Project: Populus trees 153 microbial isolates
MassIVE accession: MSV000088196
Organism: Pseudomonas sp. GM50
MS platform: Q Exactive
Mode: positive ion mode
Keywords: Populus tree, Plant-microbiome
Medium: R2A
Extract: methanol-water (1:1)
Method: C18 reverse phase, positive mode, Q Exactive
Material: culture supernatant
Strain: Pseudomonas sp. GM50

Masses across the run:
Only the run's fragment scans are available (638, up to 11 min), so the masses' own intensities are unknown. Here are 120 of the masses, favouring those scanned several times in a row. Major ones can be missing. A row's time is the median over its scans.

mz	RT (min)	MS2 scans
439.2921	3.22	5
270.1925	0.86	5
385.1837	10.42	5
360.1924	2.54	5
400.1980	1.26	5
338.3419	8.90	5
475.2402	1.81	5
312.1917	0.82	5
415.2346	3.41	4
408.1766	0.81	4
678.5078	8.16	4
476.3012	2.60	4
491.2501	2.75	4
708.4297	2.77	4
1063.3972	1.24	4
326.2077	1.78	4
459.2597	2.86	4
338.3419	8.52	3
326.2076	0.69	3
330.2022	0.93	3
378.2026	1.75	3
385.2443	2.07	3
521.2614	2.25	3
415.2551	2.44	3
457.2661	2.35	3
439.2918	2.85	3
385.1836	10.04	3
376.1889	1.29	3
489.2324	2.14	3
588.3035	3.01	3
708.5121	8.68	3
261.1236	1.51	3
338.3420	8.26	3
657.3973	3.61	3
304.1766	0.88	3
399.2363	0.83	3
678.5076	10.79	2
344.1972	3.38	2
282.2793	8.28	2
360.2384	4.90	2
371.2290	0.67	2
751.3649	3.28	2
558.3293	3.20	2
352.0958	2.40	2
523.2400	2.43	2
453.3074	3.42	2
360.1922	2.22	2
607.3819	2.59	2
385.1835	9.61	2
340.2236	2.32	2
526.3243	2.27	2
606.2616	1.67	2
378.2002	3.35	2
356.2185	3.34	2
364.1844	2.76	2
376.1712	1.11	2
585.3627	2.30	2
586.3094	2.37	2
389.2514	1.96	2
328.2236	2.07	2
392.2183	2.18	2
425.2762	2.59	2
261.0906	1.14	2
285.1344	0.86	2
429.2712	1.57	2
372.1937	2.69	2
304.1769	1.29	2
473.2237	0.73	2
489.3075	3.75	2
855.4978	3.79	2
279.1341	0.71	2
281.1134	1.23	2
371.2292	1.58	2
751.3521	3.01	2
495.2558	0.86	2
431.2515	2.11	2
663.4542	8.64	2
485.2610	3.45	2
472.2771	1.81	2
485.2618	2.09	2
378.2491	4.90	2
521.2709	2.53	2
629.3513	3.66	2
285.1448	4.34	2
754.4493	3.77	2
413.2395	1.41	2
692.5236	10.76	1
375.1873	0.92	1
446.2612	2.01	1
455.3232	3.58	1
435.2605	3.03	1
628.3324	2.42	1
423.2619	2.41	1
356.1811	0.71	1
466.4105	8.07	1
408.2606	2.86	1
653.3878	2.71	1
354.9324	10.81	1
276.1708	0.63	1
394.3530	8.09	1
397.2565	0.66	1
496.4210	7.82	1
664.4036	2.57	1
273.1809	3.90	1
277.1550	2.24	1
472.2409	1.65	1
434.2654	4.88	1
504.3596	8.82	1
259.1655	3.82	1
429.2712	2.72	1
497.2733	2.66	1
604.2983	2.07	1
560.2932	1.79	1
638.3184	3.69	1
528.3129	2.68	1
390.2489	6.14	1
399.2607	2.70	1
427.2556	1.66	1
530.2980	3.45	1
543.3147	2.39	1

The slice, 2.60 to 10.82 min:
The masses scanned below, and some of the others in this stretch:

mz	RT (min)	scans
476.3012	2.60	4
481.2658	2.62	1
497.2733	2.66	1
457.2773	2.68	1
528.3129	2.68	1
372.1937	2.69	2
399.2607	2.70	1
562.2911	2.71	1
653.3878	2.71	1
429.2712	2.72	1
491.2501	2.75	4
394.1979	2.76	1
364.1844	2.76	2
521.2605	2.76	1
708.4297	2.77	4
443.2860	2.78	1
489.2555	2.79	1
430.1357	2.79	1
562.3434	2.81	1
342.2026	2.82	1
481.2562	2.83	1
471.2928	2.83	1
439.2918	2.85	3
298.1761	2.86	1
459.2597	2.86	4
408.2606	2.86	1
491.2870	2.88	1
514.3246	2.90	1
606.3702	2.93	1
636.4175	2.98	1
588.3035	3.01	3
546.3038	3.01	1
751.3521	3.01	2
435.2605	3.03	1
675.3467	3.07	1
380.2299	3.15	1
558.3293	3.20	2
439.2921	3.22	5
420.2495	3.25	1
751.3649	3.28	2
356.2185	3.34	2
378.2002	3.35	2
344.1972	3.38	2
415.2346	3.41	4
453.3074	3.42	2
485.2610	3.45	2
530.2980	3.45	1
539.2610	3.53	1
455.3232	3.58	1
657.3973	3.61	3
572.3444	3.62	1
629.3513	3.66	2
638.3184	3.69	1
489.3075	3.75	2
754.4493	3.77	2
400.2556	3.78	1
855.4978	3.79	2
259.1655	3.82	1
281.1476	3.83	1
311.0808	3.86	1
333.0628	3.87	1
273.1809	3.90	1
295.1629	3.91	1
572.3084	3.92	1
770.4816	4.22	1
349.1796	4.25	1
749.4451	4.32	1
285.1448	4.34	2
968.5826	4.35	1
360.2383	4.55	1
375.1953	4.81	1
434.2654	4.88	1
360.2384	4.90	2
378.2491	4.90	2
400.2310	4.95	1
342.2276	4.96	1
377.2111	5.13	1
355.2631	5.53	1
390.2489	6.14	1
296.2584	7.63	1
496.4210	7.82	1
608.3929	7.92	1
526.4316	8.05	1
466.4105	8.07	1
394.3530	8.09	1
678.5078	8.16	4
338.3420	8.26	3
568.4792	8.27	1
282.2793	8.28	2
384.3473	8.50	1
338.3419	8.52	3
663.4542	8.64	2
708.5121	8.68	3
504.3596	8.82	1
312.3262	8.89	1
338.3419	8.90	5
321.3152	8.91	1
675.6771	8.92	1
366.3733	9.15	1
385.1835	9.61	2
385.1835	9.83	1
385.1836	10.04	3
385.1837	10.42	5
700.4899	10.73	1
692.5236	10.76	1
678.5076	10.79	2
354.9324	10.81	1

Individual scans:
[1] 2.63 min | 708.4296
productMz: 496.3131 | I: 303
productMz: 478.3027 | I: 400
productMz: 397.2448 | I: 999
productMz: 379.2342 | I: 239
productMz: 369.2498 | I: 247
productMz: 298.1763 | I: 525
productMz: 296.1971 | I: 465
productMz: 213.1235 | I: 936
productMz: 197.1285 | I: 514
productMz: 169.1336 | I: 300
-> Likely CC(C)C(NC(=O)C(NC(=O)C1CCCN1C(=O)C(N)C(C)O)C(C)C)C(=O)NC(C(=O)N1CCCC1C(=O)N1CCCC1C(=O)O)C(C)C or a close isomer (C34H57N7O9, [M+H]+). (p = 0.80). Class: Polypeptides.
Peaks: 169.1336 C9H17N2O+ | 197.1285 C10H17N2O2+ | 213.1235 C10H17N2O3+ | 296.1971 C15H26N3O3+ | 298.1763 C14H24N3O4+ | 496.3131 C24H42N5O6+

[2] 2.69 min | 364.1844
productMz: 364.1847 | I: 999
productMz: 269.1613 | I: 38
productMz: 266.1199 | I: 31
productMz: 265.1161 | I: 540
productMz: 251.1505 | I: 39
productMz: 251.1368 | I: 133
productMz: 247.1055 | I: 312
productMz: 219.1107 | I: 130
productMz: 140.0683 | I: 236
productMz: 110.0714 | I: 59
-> C16H27N3NaO5+; most likely C16H27N3O5 as [M+Na]+. No structure assigned. (p = 0.98).
Peaks: 110.0714 C5H8N3+ | 140.0683 C5H11NNaO2+ | 219.1107 C10H16N2NaO2+ | 247.1055 C11H16N2NaO3+ | 251.1368 C11H20N2NaO3+ | 265.1161 C11H18N2NaO4+ (loss of C5H9NO) | 364.1847 precursor

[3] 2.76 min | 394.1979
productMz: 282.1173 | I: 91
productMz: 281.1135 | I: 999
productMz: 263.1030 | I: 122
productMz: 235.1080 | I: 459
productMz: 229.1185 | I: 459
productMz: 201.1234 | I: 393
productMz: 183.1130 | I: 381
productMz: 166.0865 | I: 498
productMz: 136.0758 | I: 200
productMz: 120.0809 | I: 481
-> [M+H]+ of C19H27N3O6; a weak lead is Leu-Asp-Phe, CC(C)CC(N)C(=O)NC(CC(=O)O)C(=O)NC(Cc1ccccc1)C(=O)O or something close to it. (p = 0.51).
Peaks: 136.0758 C8H10NO+ | 166.0865 C9H12NO2+ | 183.1130 C9H15N2O2+ | 201.1234 C9H17N2O3+ | 229.1185 C10H17N2O4+ | 235.1080 C12H15N2O3+ | 263.1030 C13H15N2O4+ | 281.1135 C13H17N2O5+

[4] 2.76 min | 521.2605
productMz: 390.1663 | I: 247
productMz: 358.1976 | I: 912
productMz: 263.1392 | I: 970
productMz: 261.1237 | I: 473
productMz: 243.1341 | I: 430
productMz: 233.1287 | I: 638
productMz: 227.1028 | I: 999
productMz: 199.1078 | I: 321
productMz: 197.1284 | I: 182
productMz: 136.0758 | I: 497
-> C25H37N4O8+; most likely C25H36N4O8 as [M+H]+. No structure assigned. (p = 1.00).
Peaks: 136.0758 C8H10NO+ | 197.1284 C10H17N2O2+ | 199.1078 C9H15N2O3+ | 227.1028 C10H15N2O4+ | 233.1287 C13H17N2O2+ | 243.1341 C11H19N2O4+ | 261.1237 C14H17N2O3+ | 263.1392 C14H19N2O3+ | 358.1976 C16H28N3O6+ | 390.1663 C19H24N3O6+

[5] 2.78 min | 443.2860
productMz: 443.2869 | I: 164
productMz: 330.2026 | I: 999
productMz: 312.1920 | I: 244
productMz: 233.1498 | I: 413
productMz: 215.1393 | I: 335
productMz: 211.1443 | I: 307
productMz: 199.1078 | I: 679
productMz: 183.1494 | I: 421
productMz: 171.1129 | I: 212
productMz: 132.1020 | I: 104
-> C21H39N4O6+; most likely C21H38N4O6 as [M+H]+. No structure assigned. (p = 1.00).
Peaks: 132.1020 C6H14NO2+ | 171.1129 C8H15N2O2+ | 183.1494 C10H19N2O+ | 199.1078 C9H15N2O3+ | 211.1443 C11H19N2O2+ | 215.1393 C10H19N2O3+ | 233.1498 C10H21N2O4+ | 312.1920 C15H26N3O4+ | 330.2026 C15H28N3O5+ | 443.2869 precursor

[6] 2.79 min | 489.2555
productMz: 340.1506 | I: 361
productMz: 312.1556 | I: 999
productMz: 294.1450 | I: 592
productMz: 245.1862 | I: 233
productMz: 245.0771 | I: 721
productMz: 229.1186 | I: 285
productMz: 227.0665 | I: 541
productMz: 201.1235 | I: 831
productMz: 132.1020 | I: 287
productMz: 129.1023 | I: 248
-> C21H37N4O9+; most likely C21H36N4O9 as [M+H]+. No structure assigned. (p = 0.98).
Peaks: 132.1020 C6H14NO2+ | 201.1235 C9H17N2O3+ | 227.0665 C9H11N2O5+ | 229.1186 C10H17N2O4+ | 245.0771 C9H13N2O6+ | 245.1862 C12H25N2O3+ | 294.1450 C14H20N3O4+ | 312.1556 C14H22N3O5+ | 340.1506 C15H22N3O6+

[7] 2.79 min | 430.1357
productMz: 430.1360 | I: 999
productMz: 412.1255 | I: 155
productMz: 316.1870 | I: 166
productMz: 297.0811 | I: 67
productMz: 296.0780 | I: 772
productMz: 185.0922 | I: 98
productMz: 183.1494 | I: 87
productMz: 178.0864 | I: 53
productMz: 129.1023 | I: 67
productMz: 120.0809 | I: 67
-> [M+H]+ of C19H19N5O7; best candidate, uncertain: O=c1[nH]c(=O)c2nc(-c3c[nH]c4ccccc34)c(=O)n(CC(O)C(O)C(O)CO)c2[nH]1. (p = 0.55).
Ranked candidates for C19H19N5O7 [M+H]+: O=c1[nH]c(=O)c2nc(-c3c[nH]c4ccccc34)c(=O)n(CC(O)C(O)C(O)CO)c2[nH]1, p=0.55 | none of these, p=0.45
Peaks: 178.0864 C10H12NO2+ | 185.0922 C8H13N2O3+ | 296.0780 C14H10N5O3+ | 412.1255 C19H18N5O6+ (loss of H2O) | 430.1360 precursor

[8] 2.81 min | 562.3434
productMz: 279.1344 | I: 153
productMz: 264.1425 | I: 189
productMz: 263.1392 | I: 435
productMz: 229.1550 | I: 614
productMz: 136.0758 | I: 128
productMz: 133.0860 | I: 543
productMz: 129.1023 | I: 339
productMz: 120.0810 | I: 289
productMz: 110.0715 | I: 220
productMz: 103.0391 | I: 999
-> Composition C24H52NO13+; not identified further. A better scan would help confirm this. (p = 0.97).
Peaks: 103.0391 C4H7O3+ | 133.0860 C6H13O3+

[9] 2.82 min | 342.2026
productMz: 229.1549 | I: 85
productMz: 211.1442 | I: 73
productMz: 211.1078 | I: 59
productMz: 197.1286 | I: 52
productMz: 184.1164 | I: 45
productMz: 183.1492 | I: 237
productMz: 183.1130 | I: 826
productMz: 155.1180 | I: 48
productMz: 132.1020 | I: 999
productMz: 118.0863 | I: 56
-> Appears at about the same time as scan 2, and together they fit one molecule, C16H27N3O5, as [M+Na]+ there and [M+H]+ here. The ion is then C16H28N3O5+.
Peaks: 118.0863 C5H12NO2+ | 132.1020 C6H14NO2+ | 155.1180 C8H15N2O+ | 183.1130 C9H15N2O2+ | 183.1492 C10H19N2O+ | 197.1286 C10H17N2O2+ | 211.1078 C10H15N2O3+ | 211.1442 C11H19N2O2+ | 229.1549 C11H21N2O3+

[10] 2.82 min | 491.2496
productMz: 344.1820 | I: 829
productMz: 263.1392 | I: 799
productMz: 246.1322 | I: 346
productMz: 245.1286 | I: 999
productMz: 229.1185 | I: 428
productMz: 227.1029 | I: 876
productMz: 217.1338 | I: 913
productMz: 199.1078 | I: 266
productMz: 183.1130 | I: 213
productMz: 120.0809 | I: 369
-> C24H35N4O7+; most likely C24H34N4O7 as [M+H]+. No structure assigned. (p = 0.97).
Ranked candidates for C24H34N4O7 [M+H]+: CC(C)C(NC(=O)C(CCC(=O)O)NC(=O)C1CCCN1C(=O)C(N)Cc1ccccc1)C(=O)O (in silico), p=0.23 | none of these, p=0.77
Peaks: 183.1130 C9H15N2O2+ | 199.1078 C9H15N2O3+ | 217.1338 C13H17N2O+ | 227.1029 C10H15N2O4+ | 229.1185 C10H17N2O4+ | 245.1286 C14H17N2O2+ | 263.1392 C14H19N2O3+ | 344.1820 C15H26N3O6+

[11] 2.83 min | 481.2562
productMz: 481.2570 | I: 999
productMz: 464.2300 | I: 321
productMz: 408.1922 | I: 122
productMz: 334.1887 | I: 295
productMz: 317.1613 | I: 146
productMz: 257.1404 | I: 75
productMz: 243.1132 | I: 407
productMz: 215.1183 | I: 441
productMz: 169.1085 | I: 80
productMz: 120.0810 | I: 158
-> Best ion formula, uncertain: C25H33N6O4+. (p = 0.76).
Peaks: 169.1085 C7H13N4O+ | 215.1183 C13H15N2O+ | 243.1132 C14H15N2O2+ | 257.1404 C14H17N4O+ | 317.1613 C16H21N4O3+ | 408.1922 C23H26N3O4+ (loss of C2H7N3) | 464.2300 C25H30N5O4+ (loss of NH3) | 481.2570 precursor

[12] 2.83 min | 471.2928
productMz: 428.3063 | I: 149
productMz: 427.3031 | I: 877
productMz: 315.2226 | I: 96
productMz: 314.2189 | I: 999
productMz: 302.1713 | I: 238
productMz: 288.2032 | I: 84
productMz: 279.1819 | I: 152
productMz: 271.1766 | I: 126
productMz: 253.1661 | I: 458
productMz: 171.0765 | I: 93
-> Mass differences fit CO2 to 427.3031. Low-mass fragments fit 171.0765 C7H11N2O3+. Ranked ion formulas (unconfirmed): C21H39N6O6+, score 0.27. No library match.

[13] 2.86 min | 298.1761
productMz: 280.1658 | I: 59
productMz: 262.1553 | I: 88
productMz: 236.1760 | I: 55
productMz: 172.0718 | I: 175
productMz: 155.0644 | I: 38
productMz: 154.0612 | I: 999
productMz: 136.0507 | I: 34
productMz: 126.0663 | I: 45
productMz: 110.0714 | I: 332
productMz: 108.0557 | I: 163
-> C14H24N3O4+; most likely C14H23N3O4 as [M+H]+. No structure assigned. (p = 1.00). Class: Carboxylic acids and derivatives.
Ranked candidates for C14H23N3O4 [M+H]+: CCCCCCCC(=O)NC(C(=O)O)C(O)c1cnc[nH]1 (in silico), p=0.17 | none of these, p=0.83
Peaks: 108.0557 C5H6N3+ | 110.0714 C5H8N3+ | 126.0663 C5H8N3O+ | 154.0612 C6H8N3O2+ | 172.0718 C6H10N3O3+ | 236.1760 C13H22N3O+ (loss of CH2O3) | 262.1553 C14H20N3O2+ (loss of 2 H2O) | 280.1658 C14H22N3O3+ (loss of H2O)

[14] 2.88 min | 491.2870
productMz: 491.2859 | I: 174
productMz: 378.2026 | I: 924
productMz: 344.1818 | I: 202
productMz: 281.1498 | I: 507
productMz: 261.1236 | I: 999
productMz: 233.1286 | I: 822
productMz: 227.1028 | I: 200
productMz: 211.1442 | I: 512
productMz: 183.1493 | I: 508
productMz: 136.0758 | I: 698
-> C25H39N4O6+; most likely C25H38N4O6 as [M+H]+. No structure assigned. (p = 0.97). Class: Polypeptides.
Ranked candidates for C25H38N4O6 [M+H]+: CCC(C)C(N)C(=O)N1CCCC1C(=O)NC(Cc1ccc(O)cc1)C(=O)NC(C(=O)O)C(C)C (in silico), p=0.11 | CC(C)CC(N)C(=O)N1CCCC1C(=O)NC(Cc1ccc(O)cc1)C(=O)NC(C(=O)O)C(C)C (in silico), p=0.08 | none of these, p=0.81
Peaks: 136.0758 C8H10NO+ | 183.1493 C10H19N2O+ | 211.1442 C11H19N2O2+ | 227.1028 C10H15N2O4+ | 233.1286 C13H17N2O2+ | 261.1236 C14H17N2O3+ | 281.1498 C14H21N2O4+ | 344.1818 C15H26N3O6+ | 378.2026 C19H28N3O5+ | 491.2859 precursor

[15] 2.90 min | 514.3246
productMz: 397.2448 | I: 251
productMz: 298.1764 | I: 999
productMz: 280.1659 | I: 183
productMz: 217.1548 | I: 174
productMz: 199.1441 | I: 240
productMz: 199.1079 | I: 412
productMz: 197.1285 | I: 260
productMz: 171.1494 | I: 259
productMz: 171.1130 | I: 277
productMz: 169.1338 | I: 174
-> C24H44N5O7+; most likely C24H43N5O7 as [M+H]+. No structure assigned. (p = 0.98).
Ranked candidates for C24H43N5O7 [M+H]+: CC(C)C(NC(=O)C(NC(=O)C(NC(=O)C1CCCN1C(=O)C(N)C(C)O)C(C)C)C(C)C)C(=O)O (in silico), p=0.11 | none of these, p=0.89
Peaks: 169.1338 C9H17N2O+ | 171.1130 C8H15N2O2+ | 171.1494 C9H19N2O+ | 197.1285 C10H17N2O2+ | 199.1079 C9H15N2O3+ | 199.1441 C10H19N2O2+ | 217.1548 C10H21N2O3+ | 280.1659 C14H22N3O3+ | 298.1764 C14H24N3O4+ | 397.2448 C19H33N4O5+

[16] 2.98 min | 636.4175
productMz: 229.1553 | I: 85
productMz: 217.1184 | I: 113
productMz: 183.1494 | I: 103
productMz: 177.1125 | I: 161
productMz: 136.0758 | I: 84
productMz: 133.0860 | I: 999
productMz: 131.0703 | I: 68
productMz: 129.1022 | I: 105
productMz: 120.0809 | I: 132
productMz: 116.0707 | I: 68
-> Low-mass fragments fit 136.0758 C8H10NO+, 133.0860 C6H13O3+, 131.0703 C6H11O3+, 116.0707 C5H10NO2+. No confident formula. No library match.

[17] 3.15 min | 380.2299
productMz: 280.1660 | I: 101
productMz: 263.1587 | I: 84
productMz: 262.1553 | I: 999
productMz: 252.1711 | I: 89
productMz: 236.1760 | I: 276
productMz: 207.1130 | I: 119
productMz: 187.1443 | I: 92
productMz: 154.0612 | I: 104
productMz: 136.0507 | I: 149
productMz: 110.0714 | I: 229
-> Ranked ion formulas (unconfirmed): C18H30N5O4+, score 0.84. If right, neutral C18H29N5O4, [M+H]+. If C18H30N5O4+: assigned product ions: 280.1660 C14H22N3O3+, 262.1553 C14H20N3O2+, 252.1711 C13H22N3O2+, 236.1760 C13H22N3O+, 207.1130 C11H15N2O2+, 187.1443 C9H19N2O2+, 154.0612 C6H8N3O2+, 136.0507 C6H6N3O+, 110.0714 C5H8N3+. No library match.

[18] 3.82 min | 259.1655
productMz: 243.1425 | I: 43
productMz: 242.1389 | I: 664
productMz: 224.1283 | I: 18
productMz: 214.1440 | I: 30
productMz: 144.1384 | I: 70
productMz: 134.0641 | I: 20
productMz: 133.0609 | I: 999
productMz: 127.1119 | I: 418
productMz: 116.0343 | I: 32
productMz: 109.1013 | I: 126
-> Level 3: C12H22N2O4 | [M+H]+ | CCCCCCCC(=O)NC(CC(N)=O)C(=O)O or isomer.
Peaks: 109.1013 C8H13+ | 116.0343 C4H6NO3+ | 127.1119 C8H15O+ | 133.0609 C4H9N2O3+ | 144.1384 C8H18NO+ | 214.1440 C11H20NO3+ (loss of CH3NO) | 224.1283 C12H18NO3+ (loss of H2O + NH3) | 242.1389 C12H20NO4+ (loss of NH3)

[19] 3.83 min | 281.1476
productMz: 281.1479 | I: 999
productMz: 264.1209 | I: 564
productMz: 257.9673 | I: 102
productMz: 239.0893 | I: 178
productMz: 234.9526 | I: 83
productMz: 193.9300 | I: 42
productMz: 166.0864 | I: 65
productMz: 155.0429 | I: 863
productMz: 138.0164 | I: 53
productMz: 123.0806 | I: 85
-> Elutes with scan 18, and the two masses fit one molecule, C12H22N2O4, as [M+H]+ there and [M+Na]+ here. The ion is then C12H22N2NaO4+.
Peaks: 123.0806 C8H11O+ | 138.0164 C4H5NNaO3+ | 155.0429 C4H8N2NaO3+ | 166.0864 C9H12NO2+ | 264.1209 C12H19NNaO4+ (loss of NH3) | 281.1479 precursor

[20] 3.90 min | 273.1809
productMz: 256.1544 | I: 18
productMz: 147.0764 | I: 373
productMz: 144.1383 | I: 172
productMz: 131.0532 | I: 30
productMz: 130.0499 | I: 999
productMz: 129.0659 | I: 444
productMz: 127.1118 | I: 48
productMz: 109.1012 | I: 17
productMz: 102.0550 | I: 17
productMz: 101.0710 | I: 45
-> Level 2: C13H24N2O4 | [M+H]+ | CCCCCCCC(=O)NC(CCC(N)=O)C(=O)O.
Peaks: 101.0710 C4H9N2O+ | 102.0550 C4H8NO2+ | 109.1012 C8H13+ | 127.1118 C8H15O+ | 129.0659 C5H9N2O2+ | 130.0499 C5H8NO3+ | 144.1383 C8H18NO+ | 147.0764 C5H11N2O3+ | 256.1544 C13H22NO4+ (loss of NH3)

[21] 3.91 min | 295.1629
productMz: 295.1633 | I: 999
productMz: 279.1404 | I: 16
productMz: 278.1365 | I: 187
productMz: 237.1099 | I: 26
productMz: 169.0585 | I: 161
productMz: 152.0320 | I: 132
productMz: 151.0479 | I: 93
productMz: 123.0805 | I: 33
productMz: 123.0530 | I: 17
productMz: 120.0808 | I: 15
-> Comes out with scan 20, and the two masses fit one molecule, C13H24N2O4, as [M+H]+ there and [M+Na]+ here. The ion is then C13H24N2NaO4+.
Ranked candidates for C13H24N2O4 [M+Na]+: N-octanoylglutamine, CCCCCCCC(=O)NC(CCC(N)=O)C(=O)O, p=0.21 | none of these, p=0.79
Peaks: 123.0530 C4H8N2NaO+ | 123.0805 C8H11O+ | 151.0479 C5H8N2NaO2+ | 152.0320 C5H7NNaO3+ | 169.0585 C5H10N2NaO3+ | 237.1099 C11H18NaO4+ (loss of C2H6N2) | 278.1365 C13H21NNaO4+ (loss of NH3) | 295.1633 precursor

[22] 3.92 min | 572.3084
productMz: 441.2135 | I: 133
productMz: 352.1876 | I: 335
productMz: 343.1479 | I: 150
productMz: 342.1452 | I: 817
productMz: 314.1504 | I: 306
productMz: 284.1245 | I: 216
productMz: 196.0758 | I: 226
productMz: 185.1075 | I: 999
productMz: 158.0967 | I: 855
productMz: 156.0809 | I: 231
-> C29H42N5O7+; most likely C29H41N5O7 as [M+H]+. No structure assigned. (p = 0.95).
Peaks: 156.0809 C11H10N+ | 158.0967 C11H12N+ | 185.1075 C12H13N2+ | 196.0758 C13H10NO+ | 284.1245 C12H18N3O5+ | 314.1504 C17H20N3O3+ | 342.1452 C18H20N3O4+ | 352.1876 C17H26N3O5+ | 441.2135 C23H29N4O5+

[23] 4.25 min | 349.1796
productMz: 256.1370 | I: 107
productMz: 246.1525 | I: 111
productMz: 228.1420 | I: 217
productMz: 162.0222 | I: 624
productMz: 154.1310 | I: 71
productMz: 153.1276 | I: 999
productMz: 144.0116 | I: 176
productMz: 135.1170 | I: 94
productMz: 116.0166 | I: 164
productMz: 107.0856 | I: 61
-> C15H29N2O5S+; most likely C15H28N2O5S as [M+H]+. No structure assigned. (p = 0.78).
Peaks: 107.0856 C8H11+ | 116.0166 C4H6NOS+ | 135.1170 C10H15+ | 144.0116 C5H6NO2S+ | 153.1276 C10H17O+ | 162.0222 C5H8NO3S+ | 228.1420 C12H22NOS+ | 246.1525 C12H24NO2S+ | 256.1370 C13H22NO2S+ (loss of C2H7NO3)

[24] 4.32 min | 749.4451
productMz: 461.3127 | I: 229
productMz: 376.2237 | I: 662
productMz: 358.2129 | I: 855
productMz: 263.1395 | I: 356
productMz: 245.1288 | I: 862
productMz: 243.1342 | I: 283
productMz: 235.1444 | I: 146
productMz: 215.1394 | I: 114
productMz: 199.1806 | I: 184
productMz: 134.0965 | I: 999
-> C37H61N6O10+; most likely C37H60N6O10 as [M+H]+. No structure assigned. (p = 0.91).
Peaks: 134.0965 C9H12N+ | 199.1806 C11H23N2O+ | 215.1394 C10H19N2O3+ | 235.1444 C13H19N2O2+ | 243.1342 C11H19N2O4+ | 245.1288 C14H17N2O2+ | 263.1395 C14H19N2O3+ | 358.2129 C20H28N3O3+ | 376.2237 C20H30N3O4+

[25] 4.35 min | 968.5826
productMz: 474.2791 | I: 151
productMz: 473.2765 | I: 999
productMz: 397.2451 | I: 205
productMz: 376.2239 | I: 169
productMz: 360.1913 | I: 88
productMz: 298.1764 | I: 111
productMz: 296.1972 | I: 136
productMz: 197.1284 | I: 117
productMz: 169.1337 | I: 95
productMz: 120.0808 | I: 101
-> Composition C49H78N9O11+; not identified further. (p = 0.93).
Peaks: 169.1337 C9H17N2O+ | 197.1284 C10H17N2O2+ | 296.1972 C15H26N3O3+ | 298.1764 C14H24N3O4+ | 360.1913 C19H26N3O4+

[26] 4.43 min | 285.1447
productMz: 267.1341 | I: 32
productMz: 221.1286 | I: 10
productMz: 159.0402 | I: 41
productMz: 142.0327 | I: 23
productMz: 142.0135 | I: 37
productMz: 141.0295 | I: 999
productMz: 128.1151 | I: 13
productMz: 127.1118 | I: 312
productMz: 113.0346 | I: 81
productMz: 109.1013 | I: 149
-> Composition C13H21N2O5+; not identified further. (p = 0.99).
Peaks: 109.1013 C8H13+ | 113.0346 C4H5N2O2+ | 127.1118 C8H15O+ | 141.0295 C5H5N2O3+ | 159.0402 C5H7N2O4+

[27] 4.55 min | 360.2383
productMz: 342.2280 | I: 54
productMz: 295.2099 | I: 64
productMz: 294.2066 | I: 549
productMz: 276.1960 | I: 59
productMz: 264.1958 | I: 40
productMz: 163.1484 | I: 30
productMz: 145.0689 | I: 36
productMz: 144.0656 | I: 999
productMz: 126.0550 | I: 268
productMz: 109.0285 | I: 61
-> Composition C18H34NO6+; not identified further. (p = 1.00).
Peaks: 109.0285 C6H5O2+ | 126.0550 C6H8NO2+ | 144.0656 C6H10NO3+ | 276.1960 C17H26NO2+ | 294.2066 C17H28NO3+ | 342.2280 C18H32NO5+ (loss of H2O)

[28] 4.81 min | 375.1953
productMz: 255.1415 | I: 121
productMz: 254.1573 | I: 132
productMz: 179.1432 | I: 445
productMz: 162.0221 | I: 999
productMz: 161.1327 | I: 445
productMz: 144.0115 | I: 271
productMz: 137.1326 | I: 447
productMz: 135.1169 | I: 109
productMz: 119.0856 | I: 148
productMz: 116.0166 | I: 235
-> C17H31N2O5S+; most likely C17H30N2O5S as [M+H]+. No structure assigned. (p = 0.98).
Peaks: 116.0166 C4H6NOS+ | 119.0856 C9H11+ | 135.1169 C10H15+ | 137.1326 C10H17+ | 144.0115 C5H6NO2S+ | 161.1327 C12H17+ | 162.0221 C5H8NO3S+ | 179.1432 C12H19O+ | 254.1573 C14H24NOS+ | 255.1415 C14H23O2S+

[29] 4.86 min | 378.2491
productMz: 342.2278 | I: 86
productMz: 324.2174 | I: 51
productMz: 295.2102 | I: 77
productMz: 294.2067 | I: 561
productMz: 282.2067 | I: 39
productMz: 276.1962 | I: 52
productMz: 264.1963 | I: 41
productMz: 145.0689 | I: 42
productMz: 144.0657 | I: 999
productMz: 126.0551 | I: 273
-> C18H36NO7+; most likely C18H35NO7 as [M+H]+. No structure assigned. (p = 0.98).
Ranked candidates for C18H35NO7 [M+H]+: CCCCCCCCCC(O)CC(=O)NC1C(O)OC(CO)C(O)C1O (in silico), p=0.15 | CCCCCCCCCC(O)CC(=O)NC(C=O)C(O)C(O)C(O)CO, p=0.09 | CCCCCCCCCCC(O)C(=O)NC1C(O)OC(CO)C(O)C1O (in silico), p=0.03 | none of these, p=0.73
Peaks: 126.0551 C6H8NO2+ | 144.0657 C6H10NO3+ | 264.1963 C16H26NO2+ | 276.1962 C17H26NO2+ | 294.2067 C17H28NO3+ | 324.2174 C18H30NO4+ (loss of 3 H2O) | 342.2278 C18H32NO5+ (loss of 2 H2O)

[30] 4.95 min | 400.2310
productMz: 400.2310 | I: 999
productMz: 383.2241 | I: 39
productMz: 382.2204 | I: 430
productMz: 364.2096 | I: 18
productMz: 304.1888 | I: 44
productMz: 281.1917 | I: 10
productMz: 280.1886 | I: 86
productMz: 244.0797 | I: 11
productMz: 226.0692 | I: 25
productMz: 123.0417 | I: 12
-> Elutes with scan 29, and together they fit one molecule, C18H35NO7, as [M+H]+ there and [M+Na]+ here. That would make the ion C18H35NNaO7+.
Ranked candidates for C18H35NO7 [M+Na]+: CCCCCCCCCC(O)CC(=O)NC(C=O)C(O)C(O)C(O)CO, p=0.14 | CCCCCCCCCC(O)CC(=O)NC1C(O)OC(CO)C(O)C1O (in silico), p=0.05 | none of these, p=0.81
Peaks: 226.0692 C8H13NNaO5+ | 280.1886 C14H27NNaO3+ | 382.2204 C18H33NNaO6+ (loss of H2O) | 400.2310 precursor

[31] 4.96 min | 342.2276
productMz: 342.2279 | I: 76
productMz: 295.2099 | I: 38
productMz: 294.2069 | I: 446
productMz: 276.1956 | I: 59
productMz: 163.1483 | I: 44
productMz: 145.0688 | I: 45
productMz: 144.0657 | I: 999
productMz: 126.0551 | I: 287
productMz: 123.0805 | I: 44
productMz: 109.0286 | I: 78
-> Appears at about the same time as scan 29, and the two masses fit one molecule, C18H35NO7, as [M+H]+ there and [M+H-2H2O]+ here. That would make the ion C18H32NO5+.
Peaks: 109.0286 C6H5O2+ | 123.0805 C8H11O+ | 126.0551 C6H8NO2+ | 144.0657 C6H10NO3+ | 163.1483 C12H19+ | 276.1956 C17H26NO2+ | 294.2069 C17H28NO3+ (loss of CH4O2) | 342.2279 precursor

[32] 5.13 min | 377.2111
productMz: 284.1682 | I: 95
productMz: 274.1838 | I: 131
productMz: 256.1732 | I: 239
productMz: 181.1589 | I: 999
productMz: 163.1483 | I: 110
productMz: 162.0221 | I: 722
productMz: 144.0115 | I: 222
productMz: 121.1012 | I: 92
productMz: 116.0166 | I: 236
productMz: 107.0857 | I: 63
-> C17H33N2O5S+; most likely C17H32N2O5S as [M+H]+. No structure assigned. (p = 0.94).
Ranked candidates for C17H32N2O5S [M+H]+: CCCCCCCCCC(O)CC(=O)NC(CS)C(=O)NCC(=O)O (in silico), p=0.10 | none of these, p=0.90
Peaks: 107.0857 C8H11+ | 116.0166 C4H6NOS+ | 121.1012 C9H13+ | 144.0115 C5H6NO2S+ | 162.0221 C5H8NO3S+ | 163.1483 C12H19+ | 181.1589 C12H21O+ | 256.1732 C14H26NOS+ | 274.1838 C14H28NO2S+ | 284.1682 C15H26NO2S+ (loss of C2H7NO3)

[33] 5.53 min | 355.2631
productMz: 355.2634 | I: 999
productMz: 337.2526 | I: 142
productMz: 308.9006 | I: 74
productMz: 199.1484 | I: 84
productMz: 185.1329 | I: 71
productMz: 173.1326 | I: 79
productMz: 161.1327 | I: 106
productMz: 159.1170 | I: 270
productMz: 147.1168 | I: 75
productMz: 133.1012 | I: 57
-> Composition C24H35O2+; not identified further. (p = 1.00).
Peaks: 133.1012 C10H13+ | 147.1168 C11H15+ | 159.1170 C12H15+ | 161.1327 C12H17+ | 173.1326 C13H17+ | 185.1329 C14H17+ | 199.1484 C15H19+ | 337.2526 C24H33O+ (loss of H2O) | 355.2634 precursor

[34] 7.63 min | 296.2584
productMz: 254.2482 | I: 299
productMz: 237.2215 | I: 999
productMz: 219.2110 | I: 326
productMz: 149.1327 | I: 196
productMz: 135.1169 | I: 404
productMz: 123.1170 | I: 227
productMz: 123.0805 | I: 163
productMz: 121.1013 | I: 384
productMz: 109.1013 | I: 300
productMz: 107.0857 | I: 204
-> Composition C18H34NO2+; not identified further. (p = 0.98).
Peaks: 107.0857 C8H11+ | 109.1013 C8H13+ | 121.1013 C9H13+ | 123.0805 C8H11O+ | 123.1170 C9H15+ | 135.1169 C10H15+ | 149.1327 C11H17+ | 219.2110 C16H27+ (loss of C2H7NO2) | 237.2215 C16H29O+ (loss of C2H5NO) | 254.2482 C16H32NO+ (loss of C2H2O)

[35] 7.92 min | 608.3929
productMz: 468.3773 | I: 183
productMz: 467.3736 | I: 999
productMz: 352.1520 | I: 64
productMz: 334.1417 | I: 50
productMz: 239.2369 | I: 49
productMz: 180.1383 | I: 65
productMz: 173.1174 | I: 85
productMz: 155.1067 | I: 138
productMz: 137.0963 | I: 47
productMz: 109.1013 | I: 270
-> Composition C30H59NO9P+; not identified further. (p = 1.00). Class: Glycerophospholipids.
Peaks: 109.1013 C8H13+ | 137.0963 C9H13O+ | 155.1067 C9H15O2+ | 173.1174 C9H17O3+ | 180.1383 C11H18NO+ | 239.2369 C16H31O+ | 334.1417 C14H25NO6P+ | 352.1520 C14H27NO7P+ | 467.3736 C28H51O5+

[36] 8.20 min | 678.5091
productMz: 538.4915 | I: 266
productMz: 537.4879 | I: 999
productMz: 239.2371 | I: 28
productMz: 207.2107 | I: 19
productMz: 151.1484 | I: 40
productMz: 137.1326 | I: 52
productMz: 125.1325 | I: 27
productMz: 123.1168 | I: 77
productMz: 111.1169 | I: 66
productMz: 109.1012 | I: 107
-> Lipid: PE 31:0 (C36H72NO8P, [M+H]+).
Peaks: 109.1012 C8H13+ | 111.1169 C8H15+ | 123.1168 C9H15+ | 137.1326 C10H17+ | 151.1484 C11H19+ | 537.4879 C34H65O4+

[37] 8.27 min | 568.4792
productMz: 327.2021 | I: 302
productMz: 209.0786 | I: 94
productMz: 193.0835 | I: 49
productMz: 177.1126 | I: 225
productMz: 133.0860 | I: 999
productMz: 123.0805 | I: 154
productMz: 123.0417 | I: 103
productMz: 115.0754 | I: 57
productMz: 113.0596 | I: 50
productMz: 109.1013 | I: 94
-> C30H66NO8+; most likely C30H62O8 as [M+NH4]+. No structure assigned. (p = 0.80).
Ranked candidates for C30H62O8 [M+NH4]+: CCCCCCCCCCCCCCCCOCCOCCOCCOCCOCCOCCOCCO, p=0.45 | none of these, p=0.55
Peaks: 109.1013 C8H13+ | 113.0596 C6H9O2+ | 115.0754 C6H11O2+ | 123.0805 C8H11O+ | 327.2021 C14H31O8+

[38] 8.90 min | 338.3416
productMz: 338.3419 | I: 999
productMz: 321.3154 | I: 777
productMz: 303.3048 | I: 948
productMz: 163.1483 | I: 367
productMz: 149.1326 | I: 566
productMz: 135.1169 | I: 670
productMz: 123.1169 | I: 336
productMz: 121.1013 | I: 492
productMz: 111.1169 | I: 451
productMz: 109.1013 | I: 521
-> Composition C22H44NO+; not identified further. May be an in-source fragment. (p = 1.00).
Peaks: 109.1013 C8H13+ | 111.1169 C8H15+ | 121.1013 C9H13+ | 123.1169 C9H15+ | 135.1169 C10H15+ | 149.1326 C11H17+ | 163.1483 C12H19+ | 303.3048 C22H39+ (loss of H2O + NH3) | 321.3154 C22H41O+ (loss of NH3) | 338.3419 precursor

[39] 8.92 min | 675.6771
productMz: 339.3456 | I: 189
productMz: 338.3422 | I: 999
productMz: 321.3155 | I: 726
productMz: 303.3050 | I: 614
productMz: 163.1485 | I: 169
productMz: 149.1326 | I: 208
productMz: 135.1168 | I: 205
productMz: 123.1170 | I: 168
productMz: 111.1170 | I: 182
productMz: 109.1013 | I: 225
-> Composition C44H87N2O2+; not identified further. (p = 0.90).
Peaks: 109.1013 C8H13+ | 111.1170 C8H15+ | 123.1170 C9H15+ | 135.1168 C10H15+ | 149.1326 C11H17+ | 163.1485 C12H19+ | 303.3050 C22H39+ | 321.3155 C22H41O+ | 338.3422 C22H44NO+

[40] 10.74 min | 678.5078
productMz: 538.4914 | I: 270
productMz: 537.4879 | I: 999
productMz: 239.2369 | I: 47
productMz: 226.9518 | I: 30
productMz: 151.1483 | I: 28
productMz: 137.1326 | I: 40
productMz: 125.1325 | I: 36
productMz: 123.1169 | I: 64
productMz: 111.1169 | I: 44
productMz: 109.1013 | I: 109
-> Lipid: PE 31:0 (C36H72NO8P, [M+H]+).
Peaks: 109.1013 C8H13+ | 111.1169 C8H15+ | 123.1169 C9H15+ | 239.2369 C16H31O+ | 537.4879 C34H65O4+

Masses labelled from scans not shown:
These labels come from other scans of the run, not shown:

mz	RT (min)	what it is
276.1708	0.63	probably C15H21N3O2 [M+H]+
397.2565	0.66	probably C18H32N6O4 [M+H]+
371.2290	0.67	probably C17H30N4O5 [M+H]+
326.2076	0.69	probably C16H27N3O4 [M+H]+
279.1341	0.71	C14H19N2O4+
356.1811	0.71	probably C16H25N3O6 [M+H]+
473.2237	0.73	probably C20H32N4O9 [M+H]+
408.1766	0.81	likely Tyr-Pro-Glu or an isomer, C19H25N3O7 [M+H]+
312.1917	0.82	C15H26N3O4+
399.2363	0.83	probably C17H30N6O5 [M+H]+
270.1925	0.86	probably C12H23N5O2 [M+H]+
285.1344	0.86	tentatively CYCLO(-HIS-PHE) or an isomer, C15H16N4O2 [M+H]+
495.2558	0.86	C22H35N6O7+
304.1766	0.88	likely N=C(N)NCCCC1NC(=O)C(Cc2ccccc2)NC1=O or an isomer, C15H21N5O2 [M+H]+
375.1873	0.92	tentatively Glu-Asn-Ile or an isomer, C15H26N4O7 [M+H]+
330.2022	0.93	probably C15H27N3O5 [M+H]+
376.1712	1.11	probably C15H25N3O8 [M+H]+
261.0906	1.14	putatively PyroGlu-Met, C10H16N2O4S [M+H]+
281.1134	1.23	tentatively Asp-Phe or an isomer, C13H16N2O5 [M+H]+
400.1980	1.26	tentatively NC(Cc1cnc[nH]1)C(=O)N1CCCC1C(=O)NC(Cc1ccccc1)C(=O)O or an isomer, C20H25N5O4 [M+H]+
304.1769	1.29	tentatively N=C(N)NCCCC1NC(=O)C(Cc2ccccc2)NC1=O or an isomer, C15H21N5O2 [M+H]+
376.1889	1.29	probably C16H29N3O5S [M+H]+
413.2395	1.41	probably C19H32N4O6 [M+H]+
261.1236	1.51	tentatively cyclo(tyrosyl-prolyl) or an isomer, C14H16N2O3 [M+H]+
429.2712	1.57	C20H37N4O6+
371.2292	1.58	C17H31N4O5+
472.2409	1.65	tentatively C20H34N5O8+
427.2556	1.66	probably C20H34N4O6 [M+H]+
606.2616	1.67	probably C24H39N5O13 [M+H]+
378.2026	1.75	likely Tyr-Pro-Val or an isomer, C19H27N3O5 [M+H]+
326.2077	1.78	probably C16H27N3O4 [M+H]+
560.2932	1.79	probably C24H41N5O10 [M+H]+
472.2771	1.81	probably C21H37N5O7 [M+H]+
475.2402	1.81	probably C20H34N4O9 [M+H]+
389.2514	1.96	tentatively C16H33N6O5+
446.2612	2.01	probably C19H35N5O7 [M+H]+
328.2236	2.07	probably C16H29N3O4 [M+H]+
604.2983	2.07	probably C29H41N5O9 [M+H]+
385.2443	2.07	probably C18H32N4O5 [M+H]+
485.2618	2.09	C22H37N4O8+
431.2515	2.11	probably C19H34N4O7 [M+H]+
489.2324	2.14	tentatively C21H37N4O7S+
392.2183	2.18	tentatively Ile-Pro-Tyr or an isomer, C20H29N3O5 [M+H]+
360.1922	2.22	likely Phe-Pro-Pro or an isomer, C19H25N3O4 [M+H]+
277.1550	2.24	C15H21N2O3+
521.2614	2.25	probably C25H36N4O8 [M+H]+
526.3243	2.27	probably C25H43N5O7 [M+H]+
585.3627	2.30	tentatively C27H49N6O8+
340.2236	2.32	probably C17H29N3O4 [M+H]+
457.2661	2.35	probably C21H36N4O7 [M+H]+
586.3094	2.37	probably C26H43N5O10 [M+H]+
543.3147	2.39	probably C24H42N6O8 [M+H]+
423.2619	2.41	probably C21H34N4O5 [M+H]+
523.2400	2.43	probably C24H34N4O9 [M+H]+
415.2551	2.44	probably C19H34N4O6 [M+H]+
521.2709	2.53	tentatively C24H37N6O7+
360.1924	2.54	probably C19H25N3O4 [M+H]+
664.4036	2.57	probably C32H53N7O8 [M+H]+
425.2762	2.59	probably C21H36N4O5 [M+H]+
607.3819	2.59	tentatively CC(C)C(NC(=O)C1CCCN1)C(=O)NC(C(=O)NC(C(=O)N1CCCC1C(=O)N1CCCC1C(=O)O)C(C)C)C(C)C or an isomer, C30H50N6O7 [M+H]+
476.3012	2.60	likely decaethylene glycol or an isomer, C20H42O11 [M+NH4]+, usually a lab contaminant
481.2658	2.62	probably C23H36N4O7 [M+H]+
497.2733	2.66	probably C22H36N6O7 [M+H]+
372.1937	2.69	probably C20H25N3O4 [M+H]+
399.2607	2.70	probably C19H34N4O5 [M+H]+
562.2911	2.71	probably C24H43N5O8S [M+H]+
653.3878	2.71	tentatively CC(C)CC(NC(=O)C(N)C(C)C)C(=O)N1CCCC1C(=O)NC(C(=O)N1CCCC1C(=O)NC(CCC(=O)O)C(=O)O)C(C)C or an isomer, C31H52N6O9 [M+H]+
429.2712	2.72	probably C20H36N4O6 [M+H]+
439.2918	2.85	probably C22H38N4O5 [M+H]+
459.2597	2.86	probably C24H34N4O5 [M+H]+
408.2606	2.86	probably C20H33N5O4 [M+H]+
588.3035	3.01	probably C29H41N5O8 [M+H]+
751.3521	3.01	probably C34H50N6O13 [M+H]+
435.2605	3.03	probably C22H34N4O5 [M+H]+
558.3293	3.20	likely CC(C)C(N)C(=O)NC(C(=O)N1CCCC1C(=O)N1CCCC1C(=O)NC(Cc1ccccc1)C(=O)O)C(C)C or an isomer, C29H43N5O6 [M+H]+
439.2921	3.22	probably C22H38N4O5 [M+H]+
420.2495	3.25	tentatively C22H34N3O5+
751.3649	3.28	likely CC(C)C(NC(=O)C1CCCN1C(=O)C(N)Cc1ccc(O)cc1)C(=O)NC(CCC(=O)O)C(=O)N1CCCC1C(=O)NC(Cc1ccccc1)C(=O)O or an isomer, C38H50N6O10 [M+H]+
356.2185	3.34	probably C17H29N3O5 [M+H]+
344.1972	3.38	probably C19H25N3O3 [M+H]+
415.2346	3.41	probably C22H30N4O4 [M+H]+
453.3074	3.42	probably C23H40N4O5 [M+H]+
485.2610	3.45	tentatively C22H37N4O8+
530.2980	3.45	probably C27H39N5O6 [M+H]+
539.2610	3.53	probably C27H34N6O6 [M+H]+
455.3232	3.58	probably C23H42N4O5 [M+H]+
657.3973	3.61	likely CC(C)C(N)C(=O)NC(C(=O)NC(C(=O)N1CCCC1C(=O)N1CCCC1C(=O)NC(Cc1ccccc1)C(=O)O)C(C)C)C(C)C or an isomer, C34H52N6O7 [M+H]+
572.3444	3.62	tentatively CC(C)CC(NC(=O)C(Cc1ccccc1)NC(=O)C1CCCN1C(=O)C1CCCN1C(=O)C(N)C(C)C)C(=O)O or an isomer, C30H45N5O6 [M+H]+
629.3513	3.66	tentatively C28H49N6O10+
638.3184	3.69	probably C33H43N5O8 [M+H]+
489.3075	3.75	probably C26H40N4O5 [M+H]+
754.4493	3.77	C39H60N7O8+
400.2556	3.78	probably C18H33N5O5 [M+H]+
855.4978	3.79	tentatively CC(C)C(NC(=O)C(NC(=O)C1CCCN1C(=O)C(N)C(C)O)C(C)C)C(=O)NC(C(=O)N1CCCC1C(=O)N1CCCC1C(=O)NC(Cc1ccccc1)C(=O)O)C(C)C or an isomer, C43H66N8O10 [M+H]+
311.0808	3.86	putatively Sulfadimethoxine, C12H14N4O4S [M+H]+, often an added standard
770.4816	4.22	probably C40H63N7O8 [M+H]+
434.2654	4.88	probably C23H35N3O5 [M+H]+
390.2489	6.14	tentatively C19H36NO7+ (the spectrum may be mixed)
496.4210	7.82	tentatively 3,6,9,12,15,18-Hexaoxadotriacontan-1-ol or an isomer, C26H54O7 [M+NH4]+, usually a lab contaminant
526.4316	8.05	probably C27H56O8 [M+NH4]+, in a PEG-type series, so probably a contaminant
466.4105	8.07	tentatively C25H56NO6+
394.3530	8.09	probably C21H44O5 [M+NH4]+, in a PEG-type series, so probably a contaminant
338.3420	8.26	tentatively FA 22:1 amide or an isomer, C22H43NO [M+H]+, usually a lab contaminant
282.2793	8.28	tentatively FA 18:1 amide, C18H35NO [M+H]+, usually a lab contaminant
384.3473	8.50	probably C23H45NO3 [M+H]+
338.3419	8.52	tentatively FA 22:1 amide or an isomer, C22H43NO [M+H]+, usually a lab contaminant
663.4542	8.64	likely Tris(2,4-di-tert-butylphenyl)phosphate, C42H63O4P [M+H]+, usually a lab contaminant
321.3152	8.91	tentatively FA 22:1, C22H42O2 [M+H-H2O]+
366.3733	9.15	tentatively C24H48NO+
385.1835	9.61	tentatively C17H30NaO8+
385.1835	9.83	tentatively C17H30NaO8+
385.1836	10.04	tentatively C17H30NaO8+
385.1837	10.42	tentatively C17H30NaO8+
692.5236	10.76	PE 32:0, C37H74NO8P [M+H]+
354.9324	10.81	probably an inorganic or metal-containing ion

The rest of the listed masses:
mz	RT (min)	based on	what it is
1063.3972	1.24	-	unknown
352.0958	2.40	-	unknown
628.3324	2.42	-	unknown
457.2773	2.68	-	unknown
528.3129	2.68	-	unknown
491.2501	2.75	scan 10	probably C24H34N4O7 [M+H]+
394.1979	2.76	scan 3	tentatively Leu-Asp-Phe or an isomer, C19H27N3O6 [M+H]+
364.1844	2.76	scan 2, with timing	probably [M+Na]+ of the molecule that gives 342.2026 (C16H27N3O5)
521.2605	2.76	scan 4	probably C25H36N4O8 [M+H]+
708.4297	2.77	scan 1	likely CC(C)C(NC(=O)C(NC(=O)C1CCCN1C(=O)C(N)C(C)O)C(C)C)C(=O)NC(C(=O)N1CCCC1C(=O)N1CCCC1C(=O)O)C(C)C or an isomer, C34H57N7O9 [M+H]+
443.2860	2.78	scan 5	probably C21H38N4O6 [M+H]+
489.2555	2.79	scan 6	probably C21H36N4O9 [M+H]+
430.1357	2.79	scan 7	tentatively O=c1[nH]c(=O)c2nc(-c3c[nH]c4ccccc34)c(=O)n(CC(O)C(O)C(O)CO)c2[nH]1, C19H19N5O7 [M+H]+
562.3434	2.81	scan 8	probably C24H52NO13+
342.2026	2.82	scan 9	probably C16H27N3O5 [M+H]+
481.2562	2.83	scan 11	tentatively C25H33N6O4+
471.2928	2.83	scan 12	unknown
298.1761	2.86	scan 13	probably C14H23N3O4 [M+H]+
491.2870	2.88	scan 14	probably C25H38N4O6 [M+H]+
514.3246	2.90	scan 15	probably C24H43N5O7 [M+H]+
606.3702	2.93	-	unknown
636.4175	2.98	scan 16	unknown
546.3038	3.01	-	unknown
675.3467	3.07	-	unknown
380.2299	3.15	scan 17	unknown
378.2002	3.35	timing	probably [M+Na]+ of the molecule that gives 356.2185 (C17H29N3O5)
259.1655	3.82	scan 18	tentatively CCCCCCCC(=O)NC(CC(N)=O)C(=O)O or an isomer, C12H22N2O4 [M+H]+
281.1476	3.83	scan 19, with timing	probably [M+Na]+ of the molecule that gives 259.1655 (tentatively CCCCCCCC(=O)NC(CC(N)=O)C(=O)O or an isomer)
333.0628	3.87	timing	probably [M+Na]+ of the molecule that gives 311.0808 (putatively Sulfadimethoxine), often an added standard
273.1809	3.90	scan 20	putatively CCCCCCCC(=O)NC(CCC(N)=O)C(=O)O, C13H24N2O4 [M+H]+
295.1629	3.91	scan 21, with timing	probably [M+Na]+ of the molecule that gives 273.1809 (putatively CCCCCCCC(=O)NC(CCC(N)=O)C(=O)O)
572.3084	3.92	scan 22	probably C29H41N5O7 [M+H]+
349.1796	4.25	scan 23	probably C15H28N2O5S [M+H]+
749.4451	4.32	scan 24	probably C37H60N6O10 [M+H]+
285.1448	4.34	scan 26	C13H21N2O5+
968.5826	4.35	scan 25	C49H78N9O11+
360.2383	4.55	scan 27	C18H34NO6+
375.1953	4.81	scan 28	probably C17H30N2O5S [M+H]+
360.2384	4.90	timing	probably [M+H-H2O]+ of the molecule that gives 378.2491 (C18H35NO7)
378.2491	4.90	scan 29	probably C18H35NO7 [M+H]+
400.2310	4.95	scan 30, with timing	probably [M+Na]+ of the molecule that gives 378.2491 (C18H35NO7)
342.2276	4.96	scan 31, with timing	probably [M+H-2H2O]+ of the molecule that gives 378.2491 (C18H35NO7)
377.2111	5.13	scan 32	probably C17H32N2O5S [M+H]+
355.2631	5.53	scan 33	C24H35O2+
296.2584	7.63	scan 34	C18H34NO2+
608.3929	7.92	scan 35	C30H59NO9P+
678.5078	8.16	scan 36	PE 31:0, C36H72NO8P [M+H]+
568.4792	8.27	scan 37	probably C30H62O8 [M+NH4]+
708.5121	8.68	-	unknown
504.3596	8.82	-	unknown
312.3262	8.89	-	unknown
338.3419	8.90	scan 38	C22H44NO+
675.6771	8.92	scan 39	C44H87N2O2+
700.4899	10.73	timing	probably [M+Na]+ of the molecule that gives 678.5076 (PE 31:0)
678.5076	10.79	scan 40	PE 31:0, C36H72NO8P [M+H]+

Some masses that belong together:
- At 2.82 min, 2 masses probably come from one molecule, C16H27N3O5: 342.2026 [M+H]+ and 364.1844 [M+Na]+.
- At 3.34 min, 2 masses probably come from one molecule, C17H29N3O5: 356.2185 [M+H]+ and 378.2002 [M+Na]+.
- At 3.82 min, 2 masses probably come from one molecule, tentatively CCCCCCCC(=O)NC(CC(N)=O)C(=O)O or an isomer (C12H22N2O4): 259.1655 [M+H]+ and 281.1476 [M+Na]+.
- At 3.86 min, 2 masses probably come from one molecule, putatively Sulfadimethoxine (C12H14N4O4S), often an added standard: 311.0808 [M+H]+ and 333.0628 [M+Na]+.
- At 3.90 min, 2 masses probably come from one molecule, putatively CCCCCCCC(=O)NC(CCC(N)=O)C(=O)O (C13H24N2O4): 273.1809 [M+H]+ and 295.1629 [M+Na]+.
- At 4.90 min, 4 masses probably come from one molecule, C18H35NO7: 378.2491 [M+H]+, 400.2310 [M+Na]+, 360.2384 [M+H-H2O]+ and 342.2276 [M+H-2H2O]+.
- At 10.79 min, 2 masses probably come from one molecule, PE 31:0 (C36H72NO8P): 678.5076 [M+H]+ and 700.4899 [M+Na]+.